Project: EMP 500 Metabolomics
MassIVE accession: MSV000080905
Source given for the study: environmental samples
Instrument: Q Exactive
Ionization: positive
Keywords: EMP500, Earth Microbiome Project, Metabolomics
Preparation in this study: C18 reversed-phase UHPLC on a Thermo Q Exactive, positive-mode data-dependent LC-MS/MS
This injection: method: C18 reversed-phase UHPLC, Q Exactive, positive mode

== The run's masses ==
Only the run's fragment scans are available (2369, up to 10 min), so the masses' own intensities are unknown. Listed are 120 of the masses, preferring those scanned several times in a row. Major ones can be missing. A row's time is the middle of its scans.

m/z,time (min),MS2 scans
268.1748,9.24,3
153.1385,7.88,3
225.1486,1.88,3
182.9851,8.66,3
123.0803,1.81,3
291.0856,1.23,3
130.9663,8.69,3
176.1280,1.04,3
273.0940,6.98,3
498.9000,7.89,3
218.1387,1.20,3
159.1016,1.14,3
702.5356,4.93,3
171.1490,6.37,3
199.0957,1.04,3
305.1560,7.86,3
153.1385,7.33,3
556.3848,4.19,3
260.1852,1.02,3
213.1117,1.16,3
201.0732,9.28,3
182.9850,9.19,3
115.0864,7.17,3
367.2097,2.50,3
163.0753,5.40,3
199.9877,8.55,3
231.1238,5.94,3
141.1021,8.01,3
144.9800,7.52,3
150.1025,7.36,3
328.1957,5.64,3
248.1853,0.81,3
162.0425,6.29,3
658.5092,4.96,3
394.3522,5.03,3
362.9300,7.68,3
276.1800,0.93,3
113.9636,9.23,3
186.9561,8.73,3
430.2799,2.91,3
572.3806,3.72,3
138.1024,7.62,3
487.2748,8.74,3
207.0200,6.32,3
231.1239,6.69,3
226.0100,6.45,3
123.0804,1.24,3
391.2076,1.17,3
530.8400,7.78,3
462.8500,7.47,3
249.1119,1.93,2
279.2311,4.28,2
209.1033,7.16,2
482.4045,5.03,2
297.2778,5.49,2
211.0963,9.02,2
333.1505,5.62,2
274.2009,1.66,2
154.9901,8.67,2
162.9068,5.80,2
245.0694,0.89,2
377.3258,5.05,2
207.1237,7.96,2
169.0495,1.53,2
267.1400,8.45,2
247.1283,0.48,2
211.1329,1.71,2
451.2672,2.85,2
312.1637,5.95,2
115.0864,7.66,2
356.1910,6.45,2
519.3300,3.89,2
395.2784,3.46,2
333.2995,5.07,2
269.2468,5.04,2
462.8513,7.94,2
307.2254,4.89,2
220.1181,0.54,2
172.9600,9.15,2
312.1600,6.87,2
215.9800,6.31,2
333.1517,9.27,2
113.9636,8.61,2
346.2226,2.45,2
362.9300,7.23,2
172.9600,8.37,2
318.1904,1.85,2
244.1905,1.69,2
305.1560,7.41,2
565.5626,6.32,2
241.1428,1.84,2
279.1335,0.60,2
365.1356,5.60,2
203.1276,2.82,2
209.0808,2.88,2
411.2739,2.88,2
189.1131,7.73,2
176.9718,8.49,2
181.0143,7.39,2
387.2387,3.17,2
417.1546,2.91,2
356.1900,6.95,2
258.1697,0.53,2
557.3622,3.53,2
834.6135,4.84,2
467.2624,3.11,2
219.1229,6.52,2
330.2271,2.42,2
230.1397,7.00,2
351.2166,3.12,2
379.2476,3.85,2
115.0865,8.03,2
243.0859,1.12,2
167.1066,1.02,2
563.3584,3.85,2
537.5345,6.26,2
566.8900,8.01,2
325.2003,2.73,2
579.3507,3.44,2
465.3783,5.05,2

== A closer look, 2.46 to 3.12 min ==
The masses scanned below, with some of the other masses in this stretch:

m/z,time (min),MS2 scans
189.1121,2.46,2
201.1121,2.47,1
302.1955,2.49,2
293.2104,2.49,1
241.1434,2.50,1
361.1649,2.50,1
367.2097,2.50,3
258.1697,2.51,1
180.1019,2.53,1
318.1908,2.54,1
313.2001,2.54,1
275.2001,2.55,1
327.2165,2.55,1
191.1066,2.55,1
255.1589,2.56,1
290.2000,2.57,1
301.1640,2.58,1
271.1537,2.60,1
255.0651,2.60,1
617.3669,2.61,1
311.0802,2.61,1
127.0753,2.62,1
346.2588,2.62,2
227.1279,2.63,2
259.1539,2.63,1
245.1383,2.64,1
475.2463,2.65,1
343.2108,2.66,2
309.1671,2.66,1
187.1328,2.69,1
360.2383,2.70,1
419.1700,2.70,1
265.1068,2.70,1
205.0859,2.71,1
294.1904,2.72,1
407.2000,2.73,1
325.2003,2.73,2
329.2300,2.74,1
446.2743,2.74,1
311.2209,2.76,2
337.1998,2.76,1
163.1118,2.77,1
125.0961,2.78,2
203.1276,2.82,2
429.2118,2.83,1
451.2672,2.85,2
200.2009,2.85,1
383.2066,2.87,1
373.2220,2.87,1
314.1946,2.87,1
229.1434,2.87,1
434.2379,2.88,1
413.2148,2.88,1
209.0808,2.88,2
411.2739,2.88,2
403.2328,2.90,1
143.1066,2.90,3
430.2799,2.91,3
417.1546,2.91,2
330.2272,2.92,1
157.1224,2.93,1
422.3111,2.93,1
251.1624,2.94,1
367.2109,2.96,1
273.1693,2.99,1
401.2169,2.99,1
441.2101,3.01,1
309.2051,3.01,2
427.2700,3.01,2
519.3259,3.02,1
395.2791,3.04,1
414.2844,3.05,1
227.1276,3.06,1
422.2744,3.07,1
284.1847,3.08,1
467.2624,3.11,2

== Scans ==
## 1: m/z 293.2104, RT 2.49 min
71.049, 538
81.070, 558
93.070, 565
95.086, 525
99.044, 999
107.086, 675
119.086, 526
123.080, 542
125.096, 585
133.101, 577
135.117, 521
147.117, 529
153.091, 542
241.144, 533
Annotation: The ion is C18H29O3+. (p = 1.00).
Peak assignments: 153.091 C9H13O2+ (loss of C9H16O); 147.117 C11H15+ (loss of C7H14O3); 135.117 C10H15+ (loss of C8H14O3); 133.101 C10H13+ (loss of C8H16O3); 125.096 C8H13O+ (loss of C10H16O2); 123.080 C8H11O+ (loss of C10H18O2); 119.086 C9H11+ (loss of C9H18O3); 107.086 C8H11+ (loss of C10H18O3); 99.044 C5H7O2+ (loss of C13H22O); 95.086 C7H11+ (loss of C11H18O3); 93.070 C7H9+; 81.070 C6H9+; 71.049 C4H7O+

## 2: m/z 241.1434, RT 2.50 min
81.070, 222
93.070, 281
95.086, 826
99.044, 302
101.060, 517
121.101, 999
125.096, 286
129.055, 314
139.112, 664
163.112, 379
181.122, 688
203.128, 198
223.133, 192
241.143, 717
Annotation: The ion is C13H21O4+. (p = 0.99).
Peak assignments: 241.143 precursor; 223.133 C13H19O3+ (loss of H2O); 203.128 C10H19O4+ (loss of C3H2); 181.122 C11H17O2+ (loss of C2H4O2); 163.112 C11H15O+ (loss of C2H6O3); 139.112 C9H15O+ (loss of C4H6O3); 129.055 C6H9O3+ (loss of C7H12O); 125.096 C8H13O+ (loss of C5H8O3); 121.101 C9H13+ (loss of C4H8O4); 101.060 C5H9O2+ (loss of C8H12O2); 99.044 C5H7O2+ (loss of C8H14O2); 95.086 C7H11+ (loss of C6H10O4); 93.070 C7H9+ (loss of C6H12O4); 81.070 C6H9+ (loss of C7H12O4)

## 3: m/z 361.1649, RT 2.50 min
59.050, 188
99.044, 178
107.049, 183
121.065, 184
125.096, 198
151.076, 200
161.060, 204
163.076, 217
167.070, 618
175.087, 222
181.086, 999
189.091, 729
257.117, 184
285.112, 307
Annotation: The ion is C20H25O6+. (p = 1.00).
Peak assignments: 285.112 C17H17O4+ (loss of C3H8O2); 257.117 C16H17O3+ (loss of C4H8O3); 189.091 C12H13O2+ (loss of C8H12O4); 181.086 C10H13O3+ (loss of C10H12O3); 167.070 C9H11O3+ (loss of C11H14O3); 163.076 C10H11O2+ (loss of C10H14O4); 161.060 C10H9O2+; 151.076 C9H11O2+; 125.096 C8H13O+; 121.065 C8H9O+; 107.049 C7H7O+; 99.044 C5H7O2+; 59.050 C3H7O+

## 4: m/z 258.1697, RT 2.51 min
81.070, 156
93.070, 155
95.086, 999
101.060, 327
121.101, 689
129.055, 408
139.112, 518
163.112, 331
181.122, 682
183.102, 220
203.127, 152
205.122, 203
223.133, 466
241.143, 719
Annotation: The ion is C13H24NO4+. (p = 1.00).
Peak assignments: 241.143 C13H21O4+ (loss of NH3); 223.133 C13H19O3+ (loss of H2O + NH3); 205.122 C13H17O2+ (loss of 2 H2O + NH3); 203.127 C10H19O4+ (loss of C3H5N); 183.102 C10H15O3+ (loss of C3H9NO); 181.122 C11H17O2+ (loss of C2H7NO2); 163.112 C11H15O+; 139.112 C9H15O+ (loss of C4H9NO3); 129.055 C6H9O3+ (loss of C7H15NO); 121.101 C9H13+ (loss of C4H11NO4); 101.060 C5H9O2+ (loss of C8H15NO2); 95.086 C7H11+ (loss of C6H13NO4); 93.070 C7H9+ (loss of C6H15NO4); 81.070 C6H9+ (loss of C7H15NO4)

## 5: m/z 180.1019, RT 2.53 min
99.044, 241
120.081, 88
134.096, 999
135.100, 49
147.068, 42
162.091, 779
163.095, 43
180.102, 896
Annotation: Likely formula C10H13NO2 ([M+H]+, ion C10H14NO2+). (p = 0.86).
Peak assignments: 180.102 precursor; 162.091 C10H12NO+ (loss of H2O); 134.096 C9H12N+ (loss of CH2O2); 120.081 C8H10N+ (loss of C2H4O2); 99.044 C5H7O2+ (loss of C5H7N)

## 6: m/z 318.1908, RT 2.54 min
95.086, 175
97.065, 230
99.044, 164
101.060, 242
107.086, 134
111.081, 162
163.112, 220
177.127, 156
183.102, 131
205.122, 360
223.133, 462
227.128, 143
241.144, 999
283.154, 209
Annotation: Likely formula C15H24O6 ([M+NH4]+, ion C15H28NO6+). (p = 0.96).
Peak assignments: 283.154 C15H23O5+ (loss of H2O + NH3); 241.144 C13H21O4+ (loss of C2H7NO2); 227.128 C12H19O4+ (loss of C3H9NO2); 223.133 C13H19O3+; 205.122 C13H17O2+; 183.102 C10H15O3+ (loss of C5H13NO3); 177.127 C12H17O+; 163.112 C11H15O+; 111.081 C7H11O+; 107.086 C8H11+; 101.060 C5H9O2+; 99.044 C5H7O2+; 97.065 C6H9O+; 95.086 C7H11+

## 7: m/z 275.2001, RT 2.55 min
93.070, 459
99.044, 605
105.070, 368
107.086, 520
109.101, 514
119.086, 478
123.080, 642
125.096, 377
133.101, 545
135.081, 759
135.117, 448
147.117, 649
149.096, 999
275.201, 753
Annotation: The ion is C18H27O2+. (p = 1.00).
Peak assignments: 275.201 precursor; 149.096 C10H13O+ (loss of C8H14O); 147.117 C11H15+ (loss of C7H12O2); 135.117 C10H15+ (loss of C8H12O2); 135.081 C9H11O+ (loss of C9H16O); 133.101 C10H13+ (loss of C8H14O2); 125.096 C8H13O+ (loss of C10H14O); 123.080 C8H11O+ (loss of C10H16O); 119.086 C9H11+ (loss of C9H16O2); 109.101 C8H13+ (loss of C10H14O2); 107.086 C8H11+ (loss of C10H16O2); 105.070 C8H9+ (loss of C10H18O2); 99.044 C5H7O2+ (loss of C13H20); 93.070 C7H9+ (loss of C11H18O2)

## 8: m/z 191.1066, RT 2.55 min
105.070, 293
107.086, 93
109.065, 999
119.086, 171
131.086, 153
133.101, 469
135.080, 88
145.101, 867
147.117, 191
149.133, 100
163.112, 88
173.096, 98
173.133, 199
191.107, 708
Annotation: The ion is C12H15O2+. (p = 1.00).
Peak assignments: 191.107 precursor; 173.096 C12H13O+ (loss of H2O); 163.112 C11H15O+ (loss of CO); 147.117 C11H15+ (loss of CO2); 145.101 C11H13+ (loss of CH2O2); 135.080 C9H11O+ (loss of C3H4O); 133.101 C10H13+ (loss of C2H2O2); 131.086 C10H11+ (loss of C2H4O2); 119.086 C9H11+ (loss of C3H4O2); 109.065 C7H9O+ (loss of C5H6O); 107.086 C8H11+ (loss of C4H4O2); 105.070 C8H9+ (loss of C4H6O2)

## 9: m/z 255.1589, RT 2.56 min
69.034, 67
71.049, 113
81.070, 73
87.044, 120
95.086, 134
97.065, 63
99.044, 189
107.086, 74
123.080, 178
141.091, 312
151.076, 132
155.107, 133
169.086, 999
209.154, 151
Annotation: The ion is C14H23O4+. (p = 1.00).
Peak assignments: 209.154 C13H21O2+ (loss of CH2O2); 169.086 C9H13O3+ (loss of C5H10O); 155.107 C9H15O2+ (loss of C5H8O2); 151.076 C9H11O2+ (loss of C5H12O2); 141.091 C8H13O2+ (loss of C6H10O2); 123.080 C8H11O+ (loss of C6H12O3); 107.086 C8H11+ (loss of C6H12O4); 99.044 C5H7O2+ (loss of C9H16O2); 97.065 C6H9O+ (loss of C8H14O3); 95.086 C7H11+ (loss of C7H12O4); 87.044 C4H7O2+ (loss of C10H16O2); 81.070 C6H9+ (loss of C8H14O4); 71.049 C4H7O+ (loss of C10H16O3); 69.034 C4H5O+ (loss of C10H18O3)

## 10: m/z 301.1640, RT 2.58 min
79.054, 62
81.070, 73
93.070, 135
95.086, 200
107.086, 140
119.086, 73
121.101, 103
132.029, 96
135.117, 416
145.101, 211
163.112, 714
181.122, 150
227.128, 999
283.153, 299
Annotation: Comes out with scan 6, and the two masses fit one molecule, C15H24O6, as [M+NH4]+ there and [M+H]+ here. The ion is then C15H25O6+.
Peak assignments: 283.153 C15H23O5+ (loss of H2O); 227.128 C12H19O4+ (loss of C3H6O2); 181.122 C11H17O2+ (loss of C4H8O4); 163.112 C11H15O+ (loss of C4H10O5); 145.101 C11H13+; 135.117 C10H15+ (loss of C5H10O6); 121.101 C9H13+ (loss of C6H12O6); 119.086 C9H11+ (loss of C6H14O6); 107.086 C8H11+ (loss of C7H14O6); 95.086 C7H11+; 93.070 C7H9+; 81.070 C6H9+; 79.054 C6H7+

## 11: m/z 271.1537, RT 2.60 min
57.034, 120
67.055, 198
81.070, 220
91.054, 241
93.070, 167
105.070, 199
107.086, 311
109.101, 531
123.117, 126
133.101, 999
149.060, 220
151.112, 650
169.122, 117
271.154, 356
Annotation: The ion is C14H23O5+. (p = 0.99).
Peak assignments: 271.154 precursor; 169.122 C10H17O2+ (loss of C4H6O3); 151.112 C10H15O+ (loss of C4H8O4); 149.060 C9H9O2+; 133.101 C10H13+ (loss of C4H10O5); 123.117 C9H15+ (loss of C5H8O5); 109.101 C8H13+ (loss of C6H10O5); 107.086 C8H11+ (loss of C6H12O5); 105.070 C8H9+ (loss of C6H14O5); 93.070 C7H9+ (loss of C7H14O5); 91.054 C7H7+ (loss of C7H16O5); 81.070 C6H9+ (loss of C8H14O5); 67.055 C5H7+; 57.034 C3H5O+

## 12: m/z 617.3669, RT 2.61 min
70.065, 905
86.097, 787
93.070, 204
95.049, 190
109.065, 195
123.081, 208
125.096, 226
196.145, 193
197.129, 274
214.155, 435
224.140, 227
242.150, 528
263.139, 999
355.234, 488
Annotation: Likely formula C31H48N6O7 ([M+H]+, ion C31H49N6O7+). A better scan would help confirm this. (p = 0.84).
Peak assignments: 355.234 C17H31N4O4+; 263.139 C14H19N2O3+; 242.150 C11H20N3O3+; 224.140 C11H18N3O2+; 214.155 C10H20N3O2+; 197.129 C10H17N2O2+; 196.145 C10H18N3O+; 125.096 C8H13O+; 123.081 C8H11O+; 109.065 C7H9O+; 95.049 C6H7O+; 93.070 C7H9+; 86.097 C5H12N+; 70.065 C4H8N+

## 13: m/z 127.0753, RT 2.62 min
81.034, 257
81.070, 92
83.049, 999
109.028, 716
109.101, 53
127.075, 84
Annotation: The ion is C7H11O2+. (p = 1.00).
Chance of each structure for C7H10O2 [M+H]+: 0.36 2-(Ethoxymethyl)furan, CCOCc1ccco1; 0.04 2-(3,4-dihydro-2H-pyran-4-yl)acetaldehyde, O=CCC1C=COCC1; 0.60 other
Peak assignments: 127.075 precursor; 83.049 C5H7O+ (loss of C2H4O); 81.070 C6H9+ (loss of CH2O2); 81.034 C5H5O+ (loss of C2H6O)

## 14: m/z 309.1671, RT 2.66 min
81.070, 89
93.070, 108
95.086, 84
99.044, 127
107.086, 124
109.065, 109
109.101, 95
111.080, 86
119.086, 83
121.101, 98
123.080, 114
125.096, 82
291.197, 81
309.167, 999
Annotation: The ion is C15H26NaO5+. Another ion of the same compound would help confirm this. (p = 0.93).
Peak assignments: 309.167 precursor; 125.096 C8H13O+ (loss of C7H13NaO4); 123.080 C8H11O+ (loss of C7H15NaO4); 121.101 C9H13+ (loss of C6H13NaO5); 119.086 C9H11+; 111.080 C7H11O+ (loss of C8H15NaO4); 109.101 C8H13+; 109.065 C7H9O+; 107.086 C8H11+; 99.044 C5H7O2+; 95.086 C7H11+; 93.070 C7H9+; 81.070 C6H9+

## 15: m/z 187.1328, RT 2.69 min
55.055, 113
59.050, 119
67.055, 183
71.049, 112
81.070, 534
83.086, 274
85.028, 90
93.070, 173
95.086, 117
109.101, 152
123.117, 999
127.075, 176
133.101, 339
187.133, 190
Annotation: Likely formula C10H18O3 ([M+H]+, ion C10H19O3+). (p = 0.96).
Peak assignments: 187.133 precursor; 133.101 C10H13+ (loss of 3 H2O); 127.075 C7H11O2+ (loss of C3H8O); 123.117 C9H15+ (loss of CH2O2 + H2O); 109.101 C8H13+ (loss of C2H6O3); 95.086 C7H11+ (loss of C3H8O3); 93.070 C7H9+; 85.028 C4H5O2+ (loss of C6H14O); 83.086 C6H11+ (loss of C4H8O3); 81.070 C6H9+ (loss of C4H10O3); 71.049 C4H7O+ (loss of C6H12O2); 67.055 C5H7+ (loss of C5H12O3); 59.050 C3H7O+ (loss of C7H12O2); 55.055 C4H7+ (loss of C6H12O3)

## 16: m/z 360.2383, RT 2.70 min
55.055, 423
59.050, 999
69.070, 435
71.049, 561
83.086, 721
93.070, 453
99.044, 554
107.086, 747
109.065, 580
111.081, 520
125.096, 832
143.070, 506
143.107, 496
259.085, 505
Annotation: Likely formula C18H30O6 ([M+NH4]+, ion C18H34NO6+). (p = 0.96).
Peak assignments: 143.107 C8H15O2+; 143.070 C7H11O3+; 125.096 C8H13O+; 111.081 C7H11O+; 109.065 C7H9O+; 107.086 C8H11+; 99.044 C5H7O2+; 93.070 C7H9+; 83.086 C6H11+; 71.049 C4H7O+; 69.070 C5H9+; 59.050 C3H7O+; 55.055 C4H7+

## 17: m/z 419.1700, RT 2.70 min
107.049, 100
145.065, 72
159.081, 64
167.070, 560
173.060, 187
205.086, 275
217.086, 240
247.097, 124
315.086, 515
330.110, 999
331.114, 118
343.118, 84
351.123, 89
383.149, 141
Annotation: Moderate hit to syringaresinol, COc1cc(C2OCC3C(c4cc(OC)c(O)c(OC)c4)OCC23)cc(OC)c1O; C22H26O8 as [M+H]+. The formula is firmer than the structure.
Peak assignments: 351.123 C21H19O5+; 343.118 C19H19O6+ (loss of C3H8O2); 330.110 C18H18O6+•; 315.086 C17H15O6+ (loss of C5H12O2); 247.097 C14H15O4+ (loss of C8H12O4); 217.086 C13H13O3+; 205.086 C12H13O3+; 173.060 C11H9O2+; 167.070 C9H11O3+; 145.065 C10H9O+; 107.049 C7H7O+

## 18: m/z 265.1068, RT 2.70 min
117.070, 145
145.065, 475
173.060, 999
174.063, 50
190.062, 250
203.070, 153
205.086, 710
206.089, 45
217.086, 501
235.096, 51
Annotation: The ion is C14H17O5+. (p = 1.00).
Peak assignments: 235.096 C13H15O4+ (loss of CH2O); 217.086 C13H13O3+ (loss of CH4O2); 205.086 C12H13O3+ (loss of C2H4O2); 203.070 C12H11O3+ (loss of C2H6O2); 190.062 C11H10O3+•; 173.060 C11H9O2+ (loss of C3H8O3); 145.065 C10H9O+ (loss of C4H8O4); 117.070 C9H9+ (loss of C5H8O5)

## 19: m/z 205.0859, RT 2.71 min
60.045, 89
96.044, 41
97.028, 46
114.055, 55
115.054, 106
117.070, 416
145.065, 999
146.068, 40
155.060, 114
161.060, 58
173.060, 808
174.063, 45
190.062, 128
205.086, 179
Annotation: The ion is C12H13O3+. (p = 1.00).
Peak assignments: 205.086 precursor; 190.062 C11H10O3+•; 173.060 C11H9O2+ (loss of CH4O); 161.060 C10H9O2+ (loss of C2H4O); 145.065 C10H9O+ (loss of C2H4O2); 117.070 C9H9+ (loss of C3H4O3); 115.054 C9H7+ (loss of C3H6O3); 97.028 C5H5O2+ (loss of C7H8O)

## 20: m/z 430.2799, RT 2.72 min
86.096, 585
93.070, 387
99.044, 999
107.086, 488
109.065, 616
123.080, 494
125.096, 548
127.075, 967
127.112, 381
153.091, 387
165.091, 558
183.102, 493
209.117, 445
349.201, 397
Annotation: The ion is C22H40NO7+. Another ion of the same compound would help confirm this. (p = 0.90).
Peak assignments: 349.201 C20H29O5+; 209.117 C12H17O3+; 183.102 C10H15O3+; 165.091 C10H13O2+; 153.091 C9H13O2+; 127.112 C8H15O+; 127.075 C7H11O2+; 125.096 C8H13O+; 123.080 C8H11O+; 109.065 C7H9O+; 107.086 C8H11+; 99.044 C5H7O2+; 93.070 C7H9+; 86.096 C5H12N+

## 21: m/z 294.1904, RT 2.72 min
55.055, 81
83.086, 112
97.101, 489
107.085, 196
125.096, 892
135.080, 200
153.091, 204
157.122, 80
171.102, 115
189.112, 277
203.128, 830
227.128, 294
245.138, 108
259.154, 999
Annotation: Likely formula C13H24O6 ([M+NH4]+, ion C13H28NO6+). (p = 1.00).
Chance of each structure for C13H24O6 [M+NH4]+: 0.09 9-O-(2,3-dihydroxypropyl) 1-O-methyl nonanedioate, COC(=O)CCCCCCCC(=O)OCC(O)CO (in silico); 0.03 COC(=O)CCCCCCCC(=O)OC(CO)CO (in silico); 0.88 other
Peak assignments: 259.154 C13H23O5+ (loss of H2O + NH3); 245.138 C12H21O5+; 227.128 C12H19O4+; 203.128 C10H19O4+ (loss of C3H9NO2); 189.112 C9H17O4+ (loss of C4H11NO2); 157.122 C9H17O2+ (loss of C4H11NO4); 153.091 C9H13O2+; 135.080 C9H11O+; 125.096 C8H13O+; 107.085 C8H11+; 97.101 C7H13+ (loss of C6H15NO6); 83.086 C6H11+; 55.055 C4H7+

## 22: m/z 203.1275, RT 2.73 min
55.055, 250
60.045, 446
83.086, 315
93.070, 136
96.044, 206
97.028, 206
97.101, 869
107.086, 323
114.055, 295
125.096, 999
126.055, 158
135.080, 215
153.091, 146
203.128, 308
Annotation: The ion is C10H19O4+. (p = 1.00).
Peak assignments: 203.128 precursor; 153.091 C9H13O2+; 135.080 C9H11O+; 125.096 C8H13O+ (loss of C2H6O3); 107.086 C8H11+; 97.101 C7H13+ (loss of C3H6O4); 97.028 C5H5O2+; 93.070 C7H9+; 83.086 C6H11+ (loss of C4H8O4); 55.055 C4H7+ (loss of C6H12O4)

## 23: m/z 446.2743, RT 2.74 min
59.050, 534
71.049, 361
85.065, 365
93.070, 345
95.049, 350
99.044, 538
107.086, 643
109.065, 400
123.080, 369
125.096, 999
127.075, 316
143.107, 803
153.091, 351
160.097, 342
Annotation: The ion is C22H40NO8+. (p = 0.93).
Peak assignments: 160.097 C7H14NO3+; 153.091 C9H13O2+; 143.107 C8H15O2+; 127.075 C7H11O2+; 125.096 C8H13O+; 123.080 C8H11O+; 109.065 C7H9O+; 107.086 C8H11+; 99.044 C5H7O2+; 95.049 C6H7O+; 93.070 C7H9+; 85.065 C5H9O+; 71.049 C4H7O+; 59.050 C3H7O+

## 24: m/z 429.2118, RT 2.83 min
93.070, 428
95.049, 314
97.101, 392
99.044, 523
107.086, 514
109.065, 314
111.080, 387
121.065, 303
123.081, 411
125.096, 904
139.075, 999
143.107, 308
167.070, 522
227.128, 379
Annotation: The ion is C21H33O9+. A better scan would help confirm this. (p = 0.90).
Peak assignments: 227.128 C12H19O4+; 167.070 C9H11O3+; 143.107 C8H15O2+; 139.075 C8H11O2+; 125.096 C8H13O+; 123.081 C8H11O+; 121.065 C8H9O+; 111.080 C7H11O+; 109.065 C7H9O+; 107.086 C8H11+; 99.044 C5H7O2+; 97.101 C7H13+; 95.049 C6H7O+; 93.070 C7H9+

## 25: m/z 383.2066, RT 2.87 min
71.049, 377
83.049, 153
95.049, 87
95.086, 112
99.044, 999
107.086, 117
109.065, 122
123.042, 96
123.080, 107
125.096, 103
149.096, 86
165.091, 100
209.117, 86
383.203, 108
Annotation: The ion is C20H31O7+. Another ion of the same compound would help confirm this. (p = 0.94).
Peak assignments: 383.203 precursor; 209.117 C12H17O3+ (loss of C8H14O4); 165.091 C10H13O2+; 149.096 C10H13O+; 125.096 C8H13O+; 123.080 C8H11O+; 109.065 C7H9O+; 107.086 C8H11+; 99.044 C5H7O2+; 95.086 C7H11+; 95.049 C6H7O+; 83.049 C5H7O+; 71.049 C4H7O+

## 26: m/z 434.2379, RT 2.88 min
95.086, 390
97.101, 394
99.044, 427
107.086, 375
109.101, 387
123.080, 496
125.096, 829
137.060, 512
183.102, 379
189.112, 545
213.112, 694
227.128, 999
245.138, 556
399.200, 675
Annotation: Likely formula C20H32O9 ([M+NH4]+, ion C20H36NO9+). (p = 0.96).
Peak assignments: 399.200 C20H31O8+ (loss of H2O + NH3); 245.138 C12H21O5+ (loss of C8H15NO4); 227.128 C12H19O4+; 213.112 C11H17O4+; 189.112 C9H17O4+; 183.102 C10H15O3+; 137.060 C8H9O2+; 125.096 C8H13O+; 123.080 C8H11O+; 109.101 C8H13+; 107.086 C8H11+; 99.044 C5H7O2+; 97.101 C7H13+; 95.086 C7H11+

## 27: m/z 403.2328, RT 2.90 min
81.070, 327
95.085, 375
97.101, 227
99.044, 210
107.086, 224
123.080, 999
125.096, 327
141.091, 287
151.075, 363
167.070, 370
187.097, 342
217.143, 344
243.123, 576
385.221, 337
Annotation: Formula C20H34O8 ([M+H]+), rings plus double bonds: 4. No structure assigned.
Peak assignments: 385.221 C20H33O7+ (loss of H2O); 243.123 C12H19O5+ (loss of C8H16O3); 217.143 C11H21O4+ (loss of C9H14O4); 187.097 C9H15O4+; 167.070 C9H11O3+; 151.075 C9H11O2+; 141.091 C8H13O2+; 125.096 C8H13O+; 123.080 C8H11O+; 107.086 C8H11+; 99.044 C5H7O2+; 97.101 C7H13+; 95.085 C7H11+; 81.070 C6H9+

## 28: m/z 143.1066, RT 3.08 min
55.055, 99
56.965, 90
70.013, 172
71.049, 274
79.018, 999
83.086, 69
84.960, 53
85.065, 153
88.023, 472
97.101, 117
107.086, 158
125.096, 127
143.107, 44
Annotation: Likely formula C8H14O2 ([M+H]+, ion C8H15O2+). Much of the strong signal is not assigned to this ion.

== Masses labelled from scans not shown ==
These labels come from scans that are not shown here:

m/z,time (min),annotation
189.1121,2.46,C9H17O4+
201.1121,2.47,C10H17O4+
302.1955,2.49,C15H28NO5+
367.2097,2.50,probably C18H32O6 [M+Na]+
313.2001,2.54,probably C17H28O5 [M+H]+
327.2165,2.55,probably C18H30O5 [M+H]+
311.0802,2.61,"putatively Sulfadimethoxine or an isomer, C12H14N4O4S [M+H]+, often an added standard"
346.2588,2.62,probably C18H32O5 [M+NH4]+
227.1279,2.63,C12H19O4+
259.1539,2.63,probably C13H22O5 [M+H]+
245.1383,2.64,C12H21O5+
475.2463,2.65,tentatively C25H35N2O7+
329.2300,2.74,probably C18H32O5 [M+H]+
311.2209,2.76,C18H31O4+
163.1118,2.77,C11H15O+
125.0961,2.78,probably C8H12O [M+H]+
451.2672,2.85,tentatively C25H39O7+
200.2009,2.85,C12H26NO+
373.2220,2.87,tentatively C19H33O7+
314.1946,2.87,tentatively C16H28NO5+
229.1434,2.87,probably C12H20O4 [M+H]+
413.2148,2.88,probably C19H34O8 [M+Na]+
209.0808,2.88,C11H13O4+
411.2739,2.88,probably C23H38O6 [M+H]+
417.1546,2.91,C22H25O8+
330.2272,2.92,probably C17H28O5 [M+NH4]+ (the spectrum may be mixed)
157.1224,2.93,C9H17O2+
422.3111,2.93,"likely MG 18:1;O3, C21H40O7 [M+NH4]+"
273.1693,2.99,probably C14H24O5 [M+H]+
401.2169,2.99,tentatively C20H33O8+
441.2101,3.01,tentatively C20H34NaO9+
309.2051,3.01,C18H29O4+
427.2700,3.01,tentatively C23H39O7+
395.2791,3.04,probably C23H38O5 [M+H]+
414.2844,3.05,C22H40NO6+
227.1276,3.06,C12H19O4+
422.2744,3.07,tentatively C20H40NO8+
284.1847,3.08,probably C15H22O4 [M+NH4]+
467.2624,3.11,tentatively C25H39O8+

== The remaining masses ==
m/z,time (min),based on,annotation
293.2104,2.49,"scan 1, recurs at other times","C18H29O3+ (perhaps background, or a peak's tail)"
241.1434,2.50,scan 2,C13H21O4+
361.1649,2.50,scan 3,C20H25O6+
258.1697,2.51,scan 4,C13H24NO4+
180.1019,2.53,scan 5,probably C10H13NO2 [M+H]+
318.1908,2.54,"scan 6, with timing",probably [M+NH4]+ of the molecule that gives 301.1640 (C15H24O6)
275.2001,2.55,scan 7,C18H27O2+
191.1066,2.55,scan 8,C12H15O2+
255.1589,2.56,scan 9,C14H23O4+
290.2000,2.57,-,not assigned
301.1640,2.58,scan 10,probably C15H24O6 [M+H]+
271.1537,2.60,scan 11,C14H23O5+
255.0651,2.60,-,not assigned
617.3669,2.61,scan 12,probably C31H48N6O7 [M+H]+
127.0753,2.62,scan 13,C7H11O2+
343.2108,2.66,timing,probably [M+H]+ of the molecule that gives 360.2383 (C18H30O6)
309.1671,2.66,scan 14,probably C15H26NaO5+
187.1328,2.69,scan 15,probably C10H18O3 [M+H]+
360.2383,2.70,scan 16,probably C18H30O6 [M+NH4]+
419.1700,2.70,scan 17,"tentatively syringaresinol or an isomer, C22H26O8 [M+H]+"
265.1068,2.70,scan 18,C14H17O5+
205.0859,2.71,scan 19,C12H13O3+
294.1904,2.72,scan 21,probably C13H24O6 [M+NH4]+
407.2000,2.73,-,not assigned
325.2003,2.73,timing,probably [M+H-H2O]+ of the molecule that gives 360.2383 (C18H30O6)
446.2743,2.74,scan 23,C22H40NO8+
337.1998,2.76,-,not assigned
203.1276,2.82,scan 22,C10H19O4+
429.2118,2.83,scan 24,probably C21H33O9+
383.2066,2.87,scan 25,probably C20H31O7+
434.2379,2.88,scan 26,probably C20H32O9 [M+NH4]+
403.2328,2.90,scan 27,probably C20H34O8 [M+H]+
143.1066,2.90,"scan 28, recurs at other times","probably C8H14O2 [M+H]+ (the spectrum may be mixed) (perhaps background, or a peak's tail)"
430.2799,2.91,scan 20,probably C22H40NO7+
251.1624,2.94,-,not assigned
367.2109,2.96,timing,probably [M+H-2H2O]+ of the molecule that gives 403.2328 (C20H34O8)
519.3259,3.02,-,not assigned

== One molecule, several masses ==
- At 2.58 min, 2 masses probably come from one molecule, C15H24O6: 301.1640 [M+H]+ and 318.1908 [M+NH4]+.
- At 2.70 min, 3 masses probably come from one molecule, C18H30O6: 360.2383 [M+NH4]+, 343.2108 [M+H]+ and 325.2003 [M+H-H2O]+.
- At 2.90 min, 2 masses probably come from one molecule, C20H34O8: 403.2328 [M+H]+ and 367.2109 [M+H-2H2O]+.